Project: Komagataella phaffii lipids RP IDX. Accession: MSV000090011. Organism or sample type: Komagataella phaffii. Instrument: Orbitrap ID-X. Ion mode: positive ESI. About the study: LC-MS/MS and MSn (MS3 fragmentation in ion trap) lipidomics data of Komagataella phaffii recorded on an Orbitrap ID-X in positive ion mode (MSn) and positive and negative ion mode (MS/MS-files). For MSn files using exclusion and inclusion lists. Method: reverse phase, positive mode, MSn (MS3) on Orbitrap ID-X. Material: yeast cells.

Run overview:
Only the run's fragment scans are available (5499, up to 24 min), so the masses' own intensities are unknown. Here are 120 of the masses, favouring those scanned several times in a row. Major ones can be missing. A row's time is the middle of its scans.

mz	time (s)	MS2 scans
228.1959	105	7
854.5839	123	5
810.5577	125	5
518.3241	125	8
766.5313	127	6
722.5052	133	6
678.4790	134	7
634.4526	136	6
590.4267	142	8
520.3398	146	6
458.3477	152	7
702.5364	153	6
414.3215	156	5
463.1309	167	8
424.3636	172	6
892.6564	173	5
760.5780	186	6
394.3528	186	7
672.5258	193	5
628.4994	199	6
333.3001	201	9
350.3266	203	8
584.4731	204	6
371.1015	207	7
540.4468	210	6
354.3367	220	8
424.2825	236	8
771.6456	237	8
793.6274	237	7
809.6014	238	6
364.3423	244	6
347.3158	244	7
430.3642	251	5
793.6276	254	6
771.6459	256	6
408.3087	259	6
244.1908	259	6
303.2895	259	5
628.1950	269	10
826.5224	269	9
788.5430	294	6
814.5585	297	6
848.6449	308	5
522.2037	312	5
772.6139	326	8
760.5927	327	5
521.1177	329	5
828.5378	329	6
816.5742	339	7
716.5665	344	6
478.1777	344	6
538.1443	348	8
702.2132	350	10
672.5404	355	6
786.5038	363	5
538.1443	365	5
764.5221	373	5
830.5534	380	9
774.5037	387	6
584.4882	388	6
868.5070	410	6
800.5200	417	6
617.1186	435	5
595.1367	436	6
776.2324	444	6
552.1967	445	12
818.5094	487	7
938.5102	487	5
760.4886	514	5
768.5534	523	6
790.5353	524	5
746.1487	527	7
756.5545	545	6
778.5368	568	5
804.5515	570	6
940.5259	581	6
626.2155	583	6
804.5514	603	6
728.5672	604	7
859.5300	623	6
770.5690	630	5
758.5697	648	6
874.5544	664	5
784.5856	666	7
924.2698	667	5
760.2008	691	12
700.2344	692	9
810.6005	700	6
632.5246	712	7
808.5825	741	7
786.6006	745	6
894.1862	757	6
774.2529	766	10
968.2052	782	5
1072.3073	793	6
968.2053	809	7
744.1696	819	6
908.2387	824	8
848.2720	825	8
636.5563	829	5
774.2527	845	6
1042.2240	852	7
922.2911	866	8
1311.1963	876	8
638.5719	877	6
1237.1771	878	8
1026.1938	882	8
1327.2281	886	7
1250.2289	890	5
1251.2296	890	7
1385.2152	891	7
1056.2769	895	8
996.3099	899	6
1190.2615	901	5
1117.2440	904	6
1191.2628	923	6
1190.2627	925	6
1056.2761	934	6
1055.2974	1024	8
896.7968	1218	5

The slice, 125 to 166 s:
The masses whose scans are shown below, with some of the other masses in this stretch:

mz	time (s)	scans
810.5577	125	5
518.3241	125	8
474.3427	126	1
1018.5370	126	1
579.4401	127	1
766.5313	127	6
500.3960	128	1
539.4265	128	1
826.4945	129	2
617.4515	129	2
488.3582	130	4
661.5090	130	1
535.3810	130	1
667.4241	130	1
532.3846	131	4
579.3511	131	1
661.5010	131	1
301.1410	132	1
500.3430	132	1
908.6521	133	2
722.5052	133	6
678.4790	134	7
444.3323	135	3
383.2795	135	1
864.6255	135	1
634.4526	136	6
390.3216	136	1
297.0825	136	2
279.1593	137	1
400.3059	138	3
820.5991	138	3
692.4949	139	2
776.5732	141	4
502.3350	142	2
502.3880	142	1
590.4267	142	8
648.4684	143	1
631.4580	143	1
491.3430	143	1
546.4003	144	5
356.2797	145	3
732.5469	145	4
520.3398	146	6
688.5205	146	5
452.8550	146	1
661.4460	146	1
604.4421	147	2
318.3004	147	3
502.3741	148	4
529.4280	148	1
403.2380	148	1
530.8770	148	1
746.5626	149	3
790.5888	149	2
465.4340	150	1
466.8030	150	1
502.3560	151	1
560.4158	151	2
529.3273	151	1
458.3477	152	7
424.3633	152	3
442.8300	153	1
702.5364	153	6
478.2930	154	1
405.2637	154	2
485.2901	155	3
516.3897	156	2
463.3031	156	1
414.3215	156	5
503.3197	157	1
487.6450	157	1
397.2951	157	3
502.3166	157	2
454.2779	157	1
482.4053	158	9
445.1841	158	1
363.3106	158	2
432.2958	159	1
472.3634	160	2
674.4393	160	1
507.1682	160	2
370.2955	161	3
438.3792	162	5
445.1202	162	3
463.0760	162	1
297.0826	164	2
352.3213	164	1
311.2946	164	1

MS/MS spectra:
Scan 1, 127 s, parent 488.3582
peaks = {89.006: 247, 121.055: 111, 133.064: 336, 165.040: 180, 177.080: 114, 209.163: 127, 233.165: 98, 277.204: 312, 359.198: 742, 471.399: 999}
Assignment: Ion formula C26H50NO7+; adduct and structure open. This scan alone may not settle the call. Some main peaks are unassigned, so the spectrum may be mixed.

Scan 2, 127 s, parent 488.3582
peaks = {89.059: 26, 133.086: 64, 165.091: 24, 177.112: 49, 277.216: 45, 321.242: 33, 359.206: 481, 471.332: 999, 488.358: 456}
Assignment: Likely CC(C)(C)CC(C)(C)c1ccc(OCCOCCOCCOCCOCCOCCO)cc1 (C26H46O7, [M+NH4]+). (p = 0.78). Likely class: Benzene and substituted derivatives.
Annotated peaks:
- 359.206 C18H31O7+ from *c1ccc(OCCOCCOCCOCCOCCOCCO)cc1
- 471.332 C26H47O7+ (NH3 lost)
- 488.358 C26H50NO7+ (precursor)
Candidates for C26H46O7 [M+NH4]+, with the chance of each:
- CC(C)(C)CC(C)(C)c1ccc(OCCOCCOCCOCCOCCOCCO)cc1: 78%
- none of these: 22%

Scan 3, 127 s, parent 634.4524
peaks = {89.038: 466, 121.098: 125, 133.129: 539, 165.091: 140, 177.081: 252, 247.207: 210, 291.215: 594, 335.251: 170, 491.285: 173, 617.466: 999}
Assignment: Ion formula C33H64NO10+; adduct and structure open. This scan alone may not settle the call.

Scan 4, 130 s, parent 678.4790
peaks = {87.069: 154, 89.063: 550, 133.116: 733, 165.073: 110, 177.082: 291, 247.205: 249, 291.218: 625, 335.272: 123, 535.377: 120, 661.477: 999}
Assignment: Ion formula C35H68NO11+; adduct and structure open. This scan alone may not settle the call.

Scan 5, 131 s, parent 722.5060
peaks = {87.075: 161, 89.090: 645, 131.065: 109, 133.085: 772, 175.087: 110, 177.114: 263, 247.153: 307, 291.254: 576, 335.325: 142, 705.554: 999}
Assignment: Best ion formula, uncertain: C37H72NO12+. This scan alone may not settle the call.

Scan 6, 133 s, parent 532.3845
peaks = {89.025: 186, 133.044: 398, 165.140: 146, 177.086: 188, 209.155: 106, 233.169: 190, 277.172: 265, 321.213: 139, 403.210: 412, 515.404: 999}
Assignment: Ion formula C28H54NO8+; adduct and structure open. This scan alone may not settle the call. Some main peaks are unassigned, so the spectrum may be mixed.

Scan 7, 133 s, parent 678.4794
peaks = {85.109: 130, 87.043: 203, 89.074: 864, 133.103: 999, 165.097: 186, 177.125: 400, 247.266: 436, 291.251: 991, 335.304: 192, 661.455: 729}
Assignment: Ion formula C35H68NO11+; adduct and structure open. This scan alone may not settle the call.

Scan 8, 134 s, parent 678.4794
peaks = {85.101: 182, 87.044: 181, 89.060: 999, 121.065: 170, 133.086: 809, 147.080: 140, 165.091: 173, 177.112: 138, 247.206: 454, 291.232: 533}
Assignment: Tentatively CCCCCCCCCc1ccc(OCCOCCOCCOCCOCCOCCOCCOCCOCCOCCO)cc1 or a related isomer (C35H64O11, [M+NH4]+). (p = 0.52). Likely class: Phenol ethers.
Annotated peaks:
- 85.101 C6H13+
- 87.044 C4H7O2+
- 89.060 C4H9O2+
- 121.065 C8H9O+
- 133.086 C6H13O3+
- 147.080 C10H11O+
- 165.091 C10H13O2+
- 177.112 C8H17O4+
- 247.206 C17H27O+
- 291.232 C19H31O2+
Candidates for C35H64O11 [M+NH4]+, with the chance of each:
- CCCCCCCCCc1ccc(OCCOCCOCCOCCOCCOCCOCCOCCOCCOCCO)cc1: 18%
- CCCCCCC(C)(C)c1ccc(OCCOCCOCCOCCOCCOCCOCCOCCOCCOCCO)cc1: 14%
- CC(C)CC(C)CC(C)c1ccc(OCCOCCOCCOCCOCCOCCOCCOCCOCCOCCO)cc1: 6%
- none of these: 62%

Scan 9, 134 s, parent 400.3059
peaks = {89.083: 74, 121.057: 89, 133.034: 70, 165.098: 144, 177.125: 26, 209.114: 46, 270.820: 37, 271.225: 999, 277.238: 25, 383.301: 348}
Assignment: Best ion formula, uncertain: C22H42NO5+.

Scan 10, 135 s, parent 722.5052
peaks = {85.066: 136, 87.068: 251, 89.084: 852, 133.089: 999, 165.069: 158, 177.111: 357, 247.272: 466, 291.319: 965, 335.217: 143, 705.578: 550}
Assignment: Ion formula C37H72NO12+; adduct and structure open. (p = 0.96). Likely class: Phenol ethers. This scan alone may not settle the call.
Annotated peaks:
- 165.069 C13H9+
- 177.111 C8H17O4+

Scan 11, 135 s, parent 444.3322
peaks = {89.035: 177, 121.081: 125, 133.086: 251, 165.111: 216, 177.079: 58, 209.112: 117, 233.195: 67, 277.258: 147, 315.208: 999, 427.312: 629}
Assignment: Ion formula C24H46NO6+; adduct and structure open. This scan alone may not settle the call. Some main peaks are unassigned, so the spectrum may be mixed.

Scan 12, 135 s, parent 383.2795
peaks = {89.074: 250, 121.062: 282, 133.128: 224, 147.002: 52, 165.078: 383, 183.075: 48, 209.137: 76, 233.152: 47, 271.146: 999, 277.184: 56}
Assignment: Best ion formula, uncertain: C22H39O5+. Another ion of the same compound would help confirm this. Some main peaks are unassigned, so the spectrum may be mixed.

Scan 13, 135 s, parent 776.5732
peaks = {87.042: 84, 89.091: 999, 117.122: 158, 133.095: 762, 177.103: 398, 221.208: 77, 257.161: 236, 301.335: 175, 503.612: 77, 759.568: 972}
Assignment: Best ion formula, uncertain: C38H82NO14+. This scan alone may not settle the call.

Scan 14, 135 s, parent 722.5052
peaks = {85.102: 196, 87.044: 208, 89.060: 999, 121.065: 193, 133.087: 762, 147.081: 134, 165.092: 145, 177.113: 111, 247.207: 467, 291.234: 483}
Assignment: Tentatively CCCCCCCCCc1ccc(OCCOCCOCCOCCOCCOCCOCCOCCOCCOCCOCCO)cc1 or a related isomer (C37H68O12, [M+NH4]+). (p = 0.52). Likely class: Phenol ethers. This scan alone may not settle the call.
Annotated peaks:
- 85.102 C6H13+
- 87.044 C4H7O2+
- 89.060 C4H9O2+
- 121.065 C8H9O+
- 133.087 C6H13O3+
Candidates for C37H68O12 [M+NH4]+, with the chance of each:
- CCCCCCCCCc1ccc(OCCOCCOCCOCCOCCOCCOCCOCCOCCOCCOCCO)cc1: 31%
- CCCCCCC(C)(C)c1ccc(OCCOCCOCCOCCOCCOCCOCCOCCOCCOCCOCCO)cc1: 8%
- CCC(C)CCC(CC)c1ccc(OCCOCCOCCOCCOCCOCCOCCOCCOCCOCCOCCO)cc1: 3%
- none of these: 58%

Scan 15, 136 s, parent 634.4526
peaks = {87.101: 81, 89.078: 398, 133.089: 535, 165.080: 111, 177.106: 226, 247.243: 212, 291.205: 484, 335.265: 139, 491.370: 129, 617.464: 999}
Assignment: Best ion formula, uncertain: C33H64NO10+.

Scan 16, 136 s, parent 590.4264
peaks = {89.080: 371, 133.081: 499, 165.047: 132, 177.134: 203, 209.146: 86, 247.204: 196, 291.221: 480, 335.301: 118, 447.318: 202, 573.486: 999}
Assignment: Ion formula C31H60NO9+; adduct and structure open. This scan alone may not settle the call.

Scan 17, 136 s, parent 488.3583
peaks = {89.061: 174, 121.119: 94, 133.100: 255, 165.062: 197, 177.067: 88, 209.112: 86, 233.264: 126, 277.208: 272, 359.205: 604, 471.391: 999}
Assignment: Ion formula C26H50NO7+; adduct and structure open. This scan alone may not settle the call.

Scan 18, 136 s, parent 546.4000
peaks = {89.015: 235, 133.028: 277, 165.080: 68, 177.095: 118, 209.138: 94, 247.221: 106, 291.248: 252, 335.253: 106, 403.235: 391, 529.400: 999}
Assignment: Ion formula C29H56NO8+; adduct and structure open. This scan alone may not settle the call.

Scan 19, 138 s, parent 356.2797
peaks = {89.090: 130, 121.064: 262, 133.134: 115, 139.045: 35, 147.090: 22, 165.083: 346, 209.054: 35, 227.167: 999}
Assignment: Ion formula C20H38NO4+; adduct and structure open. This scan alone may not settle the call. Some main peaks are unassigned, so the spectrum may be mixed.

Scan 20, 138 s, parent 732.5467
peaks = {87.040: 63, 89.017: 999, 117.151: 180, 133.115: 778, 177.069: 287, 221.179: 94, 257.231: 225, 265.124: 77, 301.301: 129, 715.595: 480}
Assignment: Ion formula C36H78NO13+; adduct and structure open. This scan alone may not settle the call. Some main peaks are unassigned, so the spectrum may be mixed.

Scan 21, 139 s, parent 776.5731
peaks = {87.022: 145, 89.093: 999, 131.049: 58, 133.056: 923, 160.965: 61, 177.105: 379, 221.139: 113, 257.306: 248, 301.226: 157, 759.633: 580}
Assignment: Best ion formula, uncertain: C38H82NO14+. This scan alone may not settle the call. Some main peaks are unassigned, so the spectrum may be mixed.

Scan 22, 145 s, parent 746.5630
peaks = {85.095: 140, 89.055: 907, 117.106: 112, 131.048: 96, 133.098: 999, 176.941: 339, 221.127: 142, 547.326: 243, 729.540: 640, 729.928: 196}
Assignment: Unknown.

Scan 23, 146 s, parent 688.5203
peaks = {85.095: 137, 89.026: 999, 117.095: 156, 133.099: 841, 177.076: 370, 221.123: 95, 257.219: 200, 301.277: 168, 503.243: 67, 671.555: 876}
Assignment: Ion formula C34H74NO12+; adduct and structure open. This scan alone may not settle the call.

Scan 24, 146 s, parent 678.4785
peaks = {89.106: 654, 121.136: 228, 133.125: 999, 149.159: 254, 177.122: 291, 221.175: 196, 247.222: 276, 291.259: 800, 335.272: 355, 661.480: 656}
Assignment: Best ion formula, uncertain: C35H68NO11+. This scan alone may not settle the call. Some main peaks are unassigned, so the spectrum may be mixed.

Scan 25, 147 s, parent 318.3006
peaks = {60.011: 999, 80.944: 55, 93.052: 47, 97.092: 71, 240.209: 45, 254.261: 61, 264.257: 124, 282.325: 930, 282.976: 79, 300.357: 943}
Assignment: Best ion formula, uncertain: C18H40NO3+. This scan alone may not settle the call.

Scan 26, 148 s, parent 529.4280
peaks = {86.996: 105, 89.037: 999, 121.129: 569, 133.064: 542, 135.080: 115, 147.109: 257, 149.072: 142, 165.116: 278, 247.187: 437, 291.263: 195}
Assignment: Fragments with one fitting formula: 135.080 C9H11O+.

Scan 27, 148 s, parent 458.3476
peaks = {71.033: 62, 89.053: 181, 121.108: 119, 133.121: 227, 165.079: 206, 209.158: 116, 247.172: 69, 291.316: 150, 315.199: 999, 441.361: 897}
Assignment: Ion formula C25H48NO6+; adduct and structure open. This scan alone may not settle the call. Some main peaks are unassigned, so the spectrum may be mixed.

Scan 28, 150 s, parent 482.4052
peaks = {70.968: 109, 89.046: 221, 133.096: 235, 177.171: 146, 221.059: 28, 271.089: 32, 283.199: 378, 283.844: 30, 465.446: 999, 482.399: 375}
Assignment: Ion formula C25H56NO7+; adduct and structure open. This scan alone may not settle the call. Some main peaks are unassigned, so the spectrum may be mixed.

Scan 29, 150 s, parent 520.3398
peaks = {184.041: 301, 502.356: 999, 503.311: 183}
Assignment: Ion formula C26H51NO7P+; adduct and structure open. This scan alone may not settle the call. Some main peaks are unassigned, so the spectrum may be mixed.

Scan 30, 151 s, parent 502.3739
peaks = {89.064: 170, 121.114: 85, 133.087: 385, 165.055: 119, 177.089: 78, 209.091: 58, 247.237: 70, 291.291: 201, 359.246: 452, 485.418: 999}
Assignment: Ion formula C27H52NO7+; adduct and structure open. This scan alone may not settle the call.

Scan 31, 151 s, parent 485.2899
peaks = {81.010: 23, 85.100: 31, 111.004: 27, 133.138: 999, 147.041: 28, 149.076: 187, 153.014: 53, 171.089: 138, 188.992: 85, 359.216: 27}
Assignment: Best ion formula, uncertain: C29H41O6+. This scan alone may not settle the call. Some main peaks are unassigned, so the spectrum may be mixed.

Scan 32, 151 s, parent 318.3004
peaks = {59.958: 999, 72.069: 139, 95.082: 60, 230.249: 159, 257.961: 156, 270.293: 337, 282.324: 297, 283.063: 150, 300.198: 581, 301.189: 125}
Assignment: Best ion formula, uncertain: C18H40NO3+.

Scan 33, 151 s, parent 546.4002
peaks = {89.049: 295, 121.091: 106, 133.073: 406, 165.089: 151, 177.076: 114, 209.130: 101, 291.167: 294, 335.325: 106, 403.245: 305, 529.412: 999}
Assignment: Ion formula C29H56NO8+; adduct and structure open. This scan alone may not settle the call. Some main peaks are unassigned, so the spectrum may be mixed.

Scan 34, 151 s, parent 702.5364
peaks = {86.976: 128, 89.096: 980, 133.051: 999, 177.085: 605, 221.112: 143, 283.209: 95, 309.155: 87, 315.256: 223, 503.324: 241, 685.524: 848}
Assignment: Fragments with one fitting formula: 133.051 C6H5N4+, 89.096 C5H13O+.

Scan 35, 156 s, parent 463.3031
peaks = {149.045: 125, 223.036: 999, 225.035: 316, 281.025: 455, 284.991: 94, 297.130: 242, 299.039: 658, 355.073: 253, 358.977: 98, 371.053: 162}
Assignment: Ion formula C25H44NaO6+; adduct and structure open. Another ion of the same compound would help confirm this.

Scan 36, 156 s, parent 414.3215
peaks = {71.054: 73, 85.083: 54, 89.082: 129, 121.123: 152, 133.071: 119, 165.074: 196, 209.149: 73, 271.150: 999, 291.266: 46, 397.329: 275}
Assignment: Ion formula C23H44NO5+; adduct and structure open. This scan alone may not settle the call. Some main peaks are unassigned, so the spectrum may be mixed.

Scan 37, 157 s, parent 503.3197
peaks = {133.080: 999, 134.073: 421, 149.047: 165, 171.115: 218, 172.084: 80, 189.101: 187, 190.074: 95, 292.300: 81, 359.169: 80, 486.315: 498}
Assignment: Ion formula C29H44NO6+; adduct and structure open. What was isolated is the M+1 isotope of that ion.

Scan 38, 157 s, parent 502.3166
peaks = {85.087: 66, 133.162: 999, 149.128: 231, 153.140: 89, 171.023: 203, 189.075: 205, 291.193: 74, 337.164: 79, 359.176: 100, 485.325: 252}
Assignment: Ion formula C29H44NO6+; adduct and structure open. This scan alone may not settle the call. Some main peaks are unassigned, so the spectrum may be mixed.

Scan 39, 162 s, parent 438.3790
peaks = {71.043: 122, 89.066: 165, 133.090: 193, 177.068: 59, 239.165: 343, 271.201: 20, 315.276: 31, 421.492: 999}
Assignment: Ion formula C23H52NO6+; adduct and structure open. This scan alone may not settle the call. Some main peaks are unassigned, so the spectrum may be mixed.

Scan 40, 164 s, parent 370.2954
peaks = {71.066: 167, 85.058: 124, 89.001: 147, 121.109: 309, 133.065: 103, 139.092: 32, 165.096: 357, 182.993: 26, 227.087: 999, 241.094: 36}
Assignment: Best ion formula, uncertain: C21H40NO4+. This scan alone may not settle the call. Some main peaks are unassigned, so the spectrum may be mixed.

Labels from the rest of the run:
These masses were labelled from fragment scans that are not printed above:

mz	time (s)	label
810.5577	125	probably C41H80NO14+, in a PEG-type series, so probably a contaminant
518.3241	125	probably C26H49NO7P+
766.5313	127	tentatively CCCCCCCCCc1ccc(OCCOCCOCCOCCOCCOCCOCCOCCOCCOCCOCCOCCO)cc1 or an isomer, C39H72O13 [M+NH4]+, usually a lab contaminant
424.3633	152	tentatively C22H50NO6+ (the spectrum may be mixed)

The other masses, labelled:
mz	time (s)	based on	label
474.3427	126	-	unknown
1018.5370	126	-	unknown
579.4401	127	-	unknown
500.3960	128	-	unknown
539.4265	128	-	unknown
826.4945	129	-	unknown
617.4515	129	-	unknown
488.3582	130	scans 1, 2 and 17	likely CC(C)(C)CC(C)(C)c1ccc(OCCOCCOCCOCCOCCOCCO)cc1, C26H46O7 [M+NH4]+, usually a lab contaminant
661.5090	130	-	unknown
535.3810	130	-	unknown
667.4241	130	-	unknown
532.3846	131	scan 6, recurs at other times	probably C28H54NO8+ (the spectrum may be mixed) (perhaps background, or a peak's tail)
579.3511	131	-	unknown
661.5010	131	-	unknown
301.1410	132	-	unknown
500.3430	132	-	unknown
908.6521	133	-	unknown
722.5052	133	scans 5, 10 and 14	tentatively CCCCCCCCCc1ccc(OCCOCCOCCOCCOCCOCCOCCOCCOCCOCCOCCO)cc1 or an isomer, C37H68O12 [M+NH4]+, usually a lab contaminant
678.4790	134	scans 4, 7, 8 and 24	tentatively CCCCCCCCCc1ccc(OCCOCCOCCOCCOCCOCCOCCOCCOCCOCCO)cc1 or an isomer, C35H64O11 [M+NH4]+, usually a lab contaminant
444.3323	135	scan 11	probably C24H46NO6+ (the spectrum may be mixed)
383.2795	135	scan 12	tentatively C22H39O5+ (the spectrum may be mixed)
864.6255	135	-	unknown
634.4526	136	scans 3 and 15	probably C33H64NO10+, in a PEG-type series, so probably a contaminant
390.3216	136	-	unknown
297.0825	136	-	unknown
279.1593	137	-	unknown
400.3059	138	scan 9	tentatively C22H42NO5+
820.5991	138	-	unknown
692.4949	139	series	probably a PEG-type polymer or detergent, in a series 44.026 Da apart in neutral mass
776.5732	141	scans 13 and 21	tentatively C38H82NO14+
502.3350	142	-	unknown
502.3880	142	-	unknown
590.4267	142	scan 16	probably C31H60NO9+, in a PEG-type series, so probably a contaminant
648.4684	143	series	probably a PEG-type polymer or detergent, in a series 44.026 Da apart in neutral mass
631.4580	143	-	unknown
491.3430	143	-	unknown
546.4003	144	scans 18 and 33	probably C29H56NO8+, in a PEG-type series, so probably a contaminant
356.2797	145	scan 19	probably C20H38NO4+ (the spectrum may be mixed)
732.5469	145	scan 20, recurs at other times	probably C36H78NO13+ (the spectrum may be mixed) (perhaps background, or a peak's tail)
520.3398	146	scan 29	probably C26H51NO7P+ (the spectrum may be mixed)
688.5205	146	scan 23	probably C34H74NO12+
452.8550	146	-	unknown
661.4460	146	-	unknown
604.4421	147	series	probably a PEG-type polymer or detergent, in a series 44.026 Da apart in neutral mass
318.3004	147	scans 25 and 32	tentatively C18H40NO3+
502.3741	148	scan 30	probably C27H52NO7+, in a PEG-type series, so probably a contaminant
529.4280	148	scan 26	unknown
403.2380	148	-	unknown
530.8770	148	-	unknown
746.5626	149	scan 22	unknown
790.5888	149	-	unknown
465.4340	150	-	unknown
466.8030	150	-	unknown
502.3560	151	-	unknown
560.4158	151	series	probably a PEG-type polymer or detergent, in a series 44.026 Da apart in neutral mass
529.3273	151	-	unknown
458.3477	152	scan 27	probably C25H48NO6+ (the spectrum may be mixed), in a PEG-type series, so probably a contaminant
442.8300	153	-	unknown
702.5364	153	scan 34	unknown
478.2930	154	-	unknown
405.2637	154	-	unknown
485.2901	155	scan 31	tentatively C29H41O6+ (the spectrum may be mixed)
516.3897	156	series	probably a PEG-type polymer or detergent, in a series 44.026 Da apart in neutral mass
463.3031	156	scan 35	probably C25H44NaO6+
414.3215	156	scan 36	probably C23H44NO5+ (the spectrum may be mixed), in a PEG-type series, so probably a contaminant
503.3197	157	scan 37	perhaps an isotope peak of C29H44NO6+
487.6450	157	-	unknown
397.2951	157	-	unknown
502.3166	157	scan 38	probably C29H44NO6+ (the spectrum may be mixed)
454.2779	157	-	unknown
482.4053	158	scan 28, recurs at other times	probably C25H56NO7+ (the spectrum may be mixed) (perhaps background, or a peak's tail)
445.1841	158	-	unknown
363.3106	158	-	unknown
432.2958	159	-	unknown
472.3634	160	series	probably a PEG-type polymer or detergent, in a series 44.026 Da apart in neutral mass
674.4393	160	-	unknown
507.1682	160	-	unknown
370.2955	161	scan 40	tentatively C21H40NO4+ (the spectrum may be mixed), in a PEG-type series, so probably a contaminant
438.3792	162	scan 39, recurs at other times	probably C23H52NO6+ (the spectrum may be mixed) (perhaps background, or a peak's tail)
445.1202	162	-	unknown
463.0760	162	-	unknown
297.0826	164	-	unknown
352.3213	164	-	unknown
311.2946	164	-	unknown